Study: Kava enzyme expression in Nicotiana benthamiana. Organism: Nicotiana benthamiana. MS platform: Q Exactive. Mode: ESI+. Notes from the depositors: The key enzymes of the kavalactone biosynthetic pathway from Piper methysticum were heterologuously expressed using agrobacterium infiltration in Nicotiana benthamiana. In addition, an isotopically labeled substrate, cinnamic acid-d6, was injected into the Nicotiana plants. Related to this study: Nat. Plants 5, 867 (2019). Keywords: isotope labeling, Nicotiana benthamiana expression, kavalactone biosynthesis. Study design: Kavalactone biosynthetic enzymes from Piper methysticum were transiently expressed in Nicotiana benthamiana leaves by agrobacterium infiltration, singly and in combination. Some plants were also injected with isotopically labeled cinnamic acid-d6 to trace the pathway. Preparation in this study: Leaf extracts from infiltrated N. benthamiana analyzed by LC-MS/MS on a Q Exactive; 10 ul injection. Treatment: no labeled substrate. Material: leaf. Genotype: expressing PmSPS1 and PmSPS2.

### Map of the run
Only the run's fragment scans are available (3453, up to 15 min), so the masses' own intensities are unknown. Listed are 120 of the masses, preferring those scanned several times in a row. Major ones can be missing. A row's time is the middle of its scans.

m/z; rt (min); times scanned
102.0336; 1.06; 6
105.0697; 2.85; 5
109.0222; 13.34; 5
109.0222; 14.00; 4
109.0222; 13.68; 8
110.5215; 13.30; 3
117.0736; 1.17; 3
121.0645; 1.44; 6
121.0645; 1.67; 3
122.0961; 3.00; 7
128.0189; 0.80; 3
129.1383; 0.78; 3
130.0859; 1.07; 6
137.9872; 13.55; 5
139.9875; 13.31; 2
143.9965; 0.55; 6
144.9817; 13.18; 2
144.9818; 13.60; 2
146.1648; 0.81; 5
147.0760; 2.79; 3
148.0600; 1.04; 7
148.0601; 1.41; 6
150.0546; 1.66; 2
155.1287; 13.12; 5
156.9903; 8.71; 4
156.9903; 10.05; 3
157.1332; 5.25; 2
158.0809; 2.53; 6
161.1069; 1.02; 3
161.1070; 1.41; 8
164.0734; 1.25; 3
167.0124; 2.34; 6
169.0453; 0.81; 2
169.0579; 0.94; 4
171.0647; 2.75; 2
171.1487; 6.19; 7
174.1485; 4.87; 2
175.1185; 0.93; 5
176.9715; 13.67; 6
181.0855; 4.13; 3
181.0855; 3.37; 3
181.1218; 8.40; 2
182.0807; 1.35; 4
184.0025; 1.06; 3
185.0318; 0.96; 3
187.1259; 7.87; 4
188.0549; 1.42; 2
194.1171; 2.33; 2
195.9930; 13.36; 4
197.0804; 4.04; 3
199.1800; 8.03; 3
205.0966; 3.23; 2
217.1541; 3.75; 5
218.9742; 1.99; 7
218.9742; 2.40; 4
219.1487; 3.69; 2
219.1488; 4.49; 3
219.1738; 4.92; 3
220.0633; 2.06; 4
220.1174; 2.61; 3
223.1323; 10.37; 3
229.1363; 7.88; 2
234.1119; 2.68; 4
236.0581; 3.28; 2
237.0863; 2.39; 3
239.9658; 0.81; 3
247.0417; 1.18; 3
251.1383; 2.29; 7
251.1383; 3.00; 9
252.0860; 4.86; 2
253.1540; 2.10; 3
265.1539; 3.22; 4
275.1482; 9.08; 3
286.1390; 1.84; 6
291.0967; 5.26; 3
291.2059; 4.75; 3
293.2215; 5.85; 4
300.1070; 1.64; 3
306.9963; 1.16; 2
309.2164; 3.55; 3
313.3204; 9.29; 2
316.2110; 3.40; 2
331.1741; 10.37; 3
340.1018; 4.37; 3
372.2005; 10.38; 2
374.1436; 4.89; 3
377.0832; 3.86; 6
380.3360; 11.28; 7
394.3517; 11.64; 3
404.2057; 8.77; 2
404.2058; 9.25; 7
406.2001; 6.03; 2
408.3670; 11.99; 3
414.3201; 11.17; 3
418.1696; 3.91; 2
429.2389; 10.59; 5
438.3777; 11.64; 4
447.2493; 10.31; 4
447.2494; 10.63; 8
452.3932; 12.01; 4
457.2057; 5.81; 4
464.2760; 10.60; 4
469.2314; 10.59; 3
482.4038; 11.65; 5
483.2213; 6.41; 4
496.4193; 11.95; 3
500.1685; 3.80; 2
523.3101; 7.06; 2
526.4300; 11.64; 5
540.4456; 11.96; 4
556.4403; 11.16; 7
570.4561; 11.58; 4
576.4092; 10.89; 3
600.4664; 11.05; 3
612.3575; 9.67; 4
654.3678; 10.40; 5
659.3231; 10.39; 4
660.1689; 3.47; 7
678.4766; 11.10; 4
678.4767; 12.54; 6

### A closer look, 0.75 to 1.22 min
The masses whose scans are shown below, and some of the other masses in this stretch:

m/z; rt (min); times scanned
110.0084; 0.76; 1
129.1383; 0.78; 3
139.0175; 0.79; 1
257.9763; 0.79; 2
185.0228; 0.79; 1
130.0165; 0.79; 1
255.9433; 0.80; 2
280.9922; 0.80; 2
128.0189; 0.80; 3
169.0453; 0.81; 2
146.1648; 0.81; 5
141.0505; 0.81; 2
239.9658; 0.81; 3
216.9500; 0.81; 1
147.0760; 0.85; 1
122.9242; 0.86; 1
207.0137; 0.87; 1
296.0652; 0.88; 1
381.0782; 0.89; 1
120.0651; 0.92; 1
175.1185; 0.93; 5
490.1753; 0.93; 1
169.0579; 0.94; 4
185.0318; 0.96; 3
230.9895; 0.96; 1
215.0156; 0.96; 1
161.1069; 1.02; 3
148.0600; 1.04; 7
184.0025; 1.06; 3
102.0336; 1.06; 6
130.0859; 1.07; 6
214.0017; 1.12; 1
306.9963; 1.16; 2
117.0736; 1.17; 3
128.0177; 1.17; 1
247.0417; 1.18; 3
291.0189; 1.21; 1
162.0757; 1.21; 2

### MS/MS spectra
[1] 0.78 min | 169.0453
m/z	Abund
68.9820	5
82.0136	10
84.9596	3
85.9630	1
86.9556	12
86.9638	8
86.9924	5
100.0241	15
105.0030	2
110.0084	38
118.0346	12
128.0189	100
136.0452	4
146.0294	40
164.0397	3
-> Likely magnesium adduct ion: MgC5H9N2O3+. Estimated probability 0.93.

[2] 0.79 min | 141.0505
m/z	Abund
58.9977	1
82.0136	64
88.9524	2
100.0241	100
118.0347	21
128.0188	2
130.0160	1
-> Likely magnesium adduct ion: MgC4H9N2O2+. Estimated probability 0.66.

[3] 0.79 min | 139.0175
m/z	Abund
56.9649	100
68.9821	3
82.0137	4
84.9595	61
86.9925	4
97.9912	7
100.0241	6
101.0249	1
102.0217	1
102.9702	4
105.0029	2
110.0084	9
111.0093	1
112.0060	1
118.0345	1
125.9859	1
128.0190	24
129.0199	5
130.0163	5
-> Likely inorganic or metal-containing ion. Estimated probability 0.80.

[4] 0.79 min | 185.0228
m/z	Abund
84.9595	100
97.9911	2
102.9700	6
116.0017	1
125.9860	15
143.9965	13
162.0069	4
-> Likely calcium adduct ion: CaC5H9N2O3+. Estimated probability 0.93.

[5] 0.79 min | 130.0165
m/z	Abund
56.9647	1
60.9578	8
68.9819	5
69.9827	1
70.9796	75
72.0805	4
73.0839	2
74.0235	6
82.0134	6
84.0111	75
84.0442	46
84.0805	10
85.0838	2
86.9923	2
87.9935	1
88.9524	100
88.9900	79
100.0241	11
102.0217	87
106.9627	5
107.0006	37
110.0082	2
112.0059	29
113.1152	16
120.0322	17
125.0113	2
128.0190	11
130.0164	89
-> Precursor loses H2O to 112.0059, CO to 102.0217, CH2O2 to 84.0111.

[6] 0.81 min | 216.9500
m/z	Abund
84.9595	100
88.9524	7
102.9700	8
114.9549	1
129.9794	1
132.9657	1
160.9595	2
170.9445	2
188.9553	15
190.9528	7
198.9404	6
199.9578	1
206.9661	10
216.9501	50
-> Likely inorganic or metal-containing ion. Estimated probability 0.80.

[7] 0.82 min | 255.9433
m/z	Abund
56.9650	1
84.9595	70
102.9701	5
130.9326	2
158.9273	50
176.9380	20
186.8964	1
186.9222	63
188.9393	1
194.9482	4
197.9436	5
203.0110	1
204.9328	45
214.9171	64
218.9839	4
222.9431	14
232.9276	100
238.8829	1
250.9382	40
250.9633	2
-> Likely inorganic or metal-containing ion. Estimated probability 0.80.

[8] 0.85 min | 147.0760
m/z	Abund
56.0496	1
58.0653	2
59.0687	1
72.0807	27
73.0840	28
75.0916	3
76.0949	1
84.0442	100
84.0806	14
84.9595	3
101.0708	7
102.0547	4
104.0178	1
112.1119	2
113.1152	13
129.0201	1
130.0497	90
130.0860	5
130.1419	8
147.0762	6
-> [M+H]+ of C5H10N2O3, probably Glutamine, NC(=O)CCC(N)C(=O)O. Estimated probability 0.89.
Candidates for C5H10N2O3 [M+H]+, with the chance of each: 0.89 Glutamine, NC(=O)CCC(N)C(=O)O; 0.11 other
Peaks: 72.0807 = C4H10N+ loss of CHNO3; 84.0442 = C4H6NO+ loss of CH5NO2; 101.0708 = C4H9N2O+ loss of CH2O2; 130.0497 = C5H8NO3+ loss of NH3; 147.0762 = precursor

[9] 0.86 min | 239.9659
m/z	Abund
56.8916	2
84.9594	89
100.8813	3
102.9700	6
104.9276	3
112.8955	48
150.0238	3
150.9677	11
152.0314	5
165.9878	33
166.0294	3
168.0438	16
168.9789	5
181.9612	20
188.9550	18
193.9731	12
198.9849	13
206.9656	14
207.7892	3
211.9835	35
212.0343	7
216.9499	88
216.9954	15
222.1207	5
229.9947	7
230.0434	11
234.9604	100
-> Likely inorganic or metal-containing ion. Estimated probability 0.80.

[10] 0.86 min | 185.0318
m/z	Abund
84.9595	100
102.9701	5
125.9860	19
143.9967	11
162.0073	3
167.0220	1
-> Ion formula C5H10KN2O3+; adduct and structure open. This ion alone may not settle the call. Much of the strong signal is not assigned to this ion.

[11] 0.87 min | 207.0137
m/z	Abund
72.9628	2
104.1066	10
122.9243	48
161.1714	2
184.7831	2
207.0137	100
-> Ion formula C5H9KN2NaO3+; adduct and structure open. This ion alone may not settle the call.

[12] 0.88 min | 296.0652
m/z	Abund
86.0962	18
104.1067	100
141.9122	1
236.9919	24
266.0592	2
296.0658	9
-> [M+K]+ of C8H20NO6P, probably Glycero-3-phosphocholine, C[N+](C)(C)CCOP(=O)([O-])OCC(O)CO. Estimated probability 0.87. Likely class: Glycerophospholipids.
Candidates for C8H20NO6P [M+K]+, with the chance of each: 0.87 Glycero-3-phosphocholine, C[N+](C)(C)CCOP(=O)([O-])OCC(O)CO; 0.13 other
Peaks: 86.0962 = C5H12N+; 104.1067 = C5H14NO+ choline; 236.9919 = C5H11KO6P+ (*CCOP(=O)([O-])OCC(O)CO); 296.0658 = precursor

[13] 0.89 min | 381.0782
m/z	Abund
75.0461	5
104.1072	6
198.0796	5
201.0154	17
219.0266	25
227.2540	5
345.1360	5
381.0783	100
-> Best ion formula, uncertain: C15H18NaO10+. Estimated probability 0.79.
Peaks: 201.0154 = C9H6NaO4+ loss of C6H12O6; 219.0266 = C9H8NaO5+ loss of C6H10O5; 381.0783 = precursor

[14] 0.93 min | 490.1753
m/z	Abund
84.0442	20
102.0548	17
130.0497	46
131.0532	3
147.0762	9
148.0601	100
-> Likely magnesium adduct ion: MgC17H30N4O11+. Estimated probability 0.56.

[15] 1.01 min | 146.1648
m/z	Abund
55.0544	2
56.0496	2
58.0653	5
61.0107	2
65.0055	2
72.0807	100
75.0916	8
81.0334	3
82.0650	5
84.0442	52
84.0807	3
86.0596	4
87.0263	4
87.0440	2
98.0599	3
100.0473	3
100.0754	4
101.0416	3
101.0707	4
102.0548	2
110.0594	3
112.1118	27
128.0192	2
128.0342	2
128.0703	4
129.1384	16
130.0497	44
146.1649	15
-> Tentatively spermidine, NCCCCNCCCN (C7H19N3, [M+H]+).

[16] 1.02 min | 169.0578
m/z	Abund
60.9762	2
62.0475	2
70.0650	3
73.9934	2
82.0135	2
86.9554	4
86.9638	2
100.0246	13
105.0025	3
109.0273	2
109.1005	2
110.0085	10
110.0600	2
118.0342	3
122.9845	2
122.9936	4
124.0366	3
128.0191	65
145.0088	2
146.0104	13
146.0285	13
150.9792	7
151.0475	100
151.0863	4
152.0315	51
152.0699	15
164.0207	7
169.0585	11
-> [M+Na]+ of C5H10N2O3, probably Glutamine, NC(=O)CCC(N)C(=O)O. Estimated probability 0.88.
Candidates for C5H10N2O3 [M+Na]+, with the chance of each: 0.88 Glutamine, NC(=O)CCC(N)C(=O)O; 0.12 other
Peaks: 151.0475 = C5H8N2NaO2+ loss of H2O; 152.0315 = C5H7NNaO3+ loss of NH3; 169.0585 = precursor

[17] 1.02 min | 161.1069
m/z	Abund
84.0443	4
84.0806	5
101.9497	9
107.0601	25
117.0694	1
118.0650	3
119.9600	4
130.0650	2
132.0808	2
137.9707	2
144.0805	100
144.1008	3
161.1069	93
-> [M+H]+ of C10H12N2, probably Anatabine, C1=CCC(c2cccnc2)NC1. Estimated probability 0.88.
Candidates for C10H12N2 [M+H]+, with the chance of each: 0.88 Anatabine, C1=CCC(c2cccnc2)NC1; 0.12 other
Peaks: 84.0806 = C5H10N+ loss of C5H3N; 107.0601 = C6H7N2+ loss of C4H6; 144.0805 = C10H10N+ loss of NH3; 161.1069 = precursor

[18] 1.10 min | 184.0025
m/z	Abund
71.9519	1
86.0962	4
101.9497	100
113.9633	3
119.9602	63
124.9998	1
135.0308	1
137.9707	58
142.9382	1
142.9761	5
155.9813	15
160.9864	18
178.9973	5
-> Likely inorganic or metal-containing ion. Estimated probability 0.80.

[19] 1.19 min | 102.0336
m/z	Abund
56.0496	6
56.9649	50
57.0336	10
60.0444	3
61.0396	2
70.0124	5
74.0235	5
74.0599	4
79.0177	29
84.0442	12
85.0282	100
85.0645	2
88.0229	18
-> Not annotated.

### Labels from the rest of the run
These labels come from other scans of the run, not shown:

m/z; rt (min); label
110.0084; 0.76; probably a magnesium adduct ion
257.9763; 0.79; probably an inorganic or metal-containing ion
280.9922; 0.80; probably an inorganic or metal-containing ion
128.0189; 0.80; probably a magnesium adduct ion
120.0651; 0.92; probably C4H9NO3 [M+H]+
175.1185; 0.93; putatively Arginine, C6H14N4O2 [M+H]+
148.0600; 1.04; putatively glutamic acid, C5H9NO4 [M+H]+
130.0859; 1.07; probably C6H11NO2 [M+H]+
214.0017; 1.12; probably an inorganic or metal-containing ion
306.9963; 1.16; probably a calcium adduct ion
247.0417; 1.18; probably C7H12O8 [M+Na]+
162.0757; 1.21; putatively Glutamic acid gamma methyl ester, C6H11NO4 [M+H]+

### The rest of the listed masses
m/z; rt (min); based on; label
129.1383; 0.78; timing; probably [M+H-NH3]+ of the molecule that gives 146.1648 (tentatively spermidine)
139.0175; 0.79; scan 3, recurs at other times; probably an inorganic or metal-containing ion (perhaps background, or a peak's tail)
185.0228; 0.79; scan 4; probably a calcium adduct ion
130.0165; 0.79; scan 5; no label
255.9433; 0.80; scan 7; probably an inorganic or metal-containing ion
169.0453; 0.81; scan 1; probably a magnesium adduct ion
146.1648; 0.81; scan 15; tentatively spermidine, C7H19N3 [M+H]+
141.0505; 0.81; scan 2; probably a magnesium adduct ion
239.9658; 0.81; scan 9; probably an inorganic or metal-containing ion
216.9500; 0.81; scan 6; probably an inorganic or metal-containing ion
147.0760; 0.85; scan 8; likely Glutamine, C5H10N2O3 [M+H]+
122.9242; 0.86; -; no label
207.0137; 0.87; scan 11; probably C5H9KN2NaO3+
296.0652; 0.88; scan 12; likely Glycero-3-phosphocholine, C8H20NO6P [M+K]+
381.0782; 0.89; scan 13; tentatively C15H18NaO10+
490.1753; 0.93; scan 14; probably a magnesium adduct ion
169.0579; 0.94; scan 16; likely Glutamine, C5H10N2O3 [M+Na]+
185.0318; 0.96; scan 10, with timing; probably [M+K]+ of the molecule that gives 169.0579 (likely Glutamine)
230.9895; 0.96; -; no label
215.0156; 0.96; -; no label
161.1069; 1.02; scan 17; likely Anatabine, C10H12N2 [M+H]+
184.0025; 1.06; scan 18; probably an inorganic or metal-containing ion
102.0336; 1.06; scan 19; no label
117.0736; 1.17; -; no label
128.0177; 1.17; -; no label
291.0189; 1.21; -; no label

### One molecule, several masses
- At 0.81 min, 2 masses probably come from one molecule, tentatively spermidine (C7H19N3): 146.1648 [M+H]+ and 129.1383 [M+H-NH3]+.
- At 0.94 min, 2 masses probably come from one molecule, likely Glutamine (C5H10N2O3): 169.0579 [M+Na]+ and 185.0318 [M+K]+.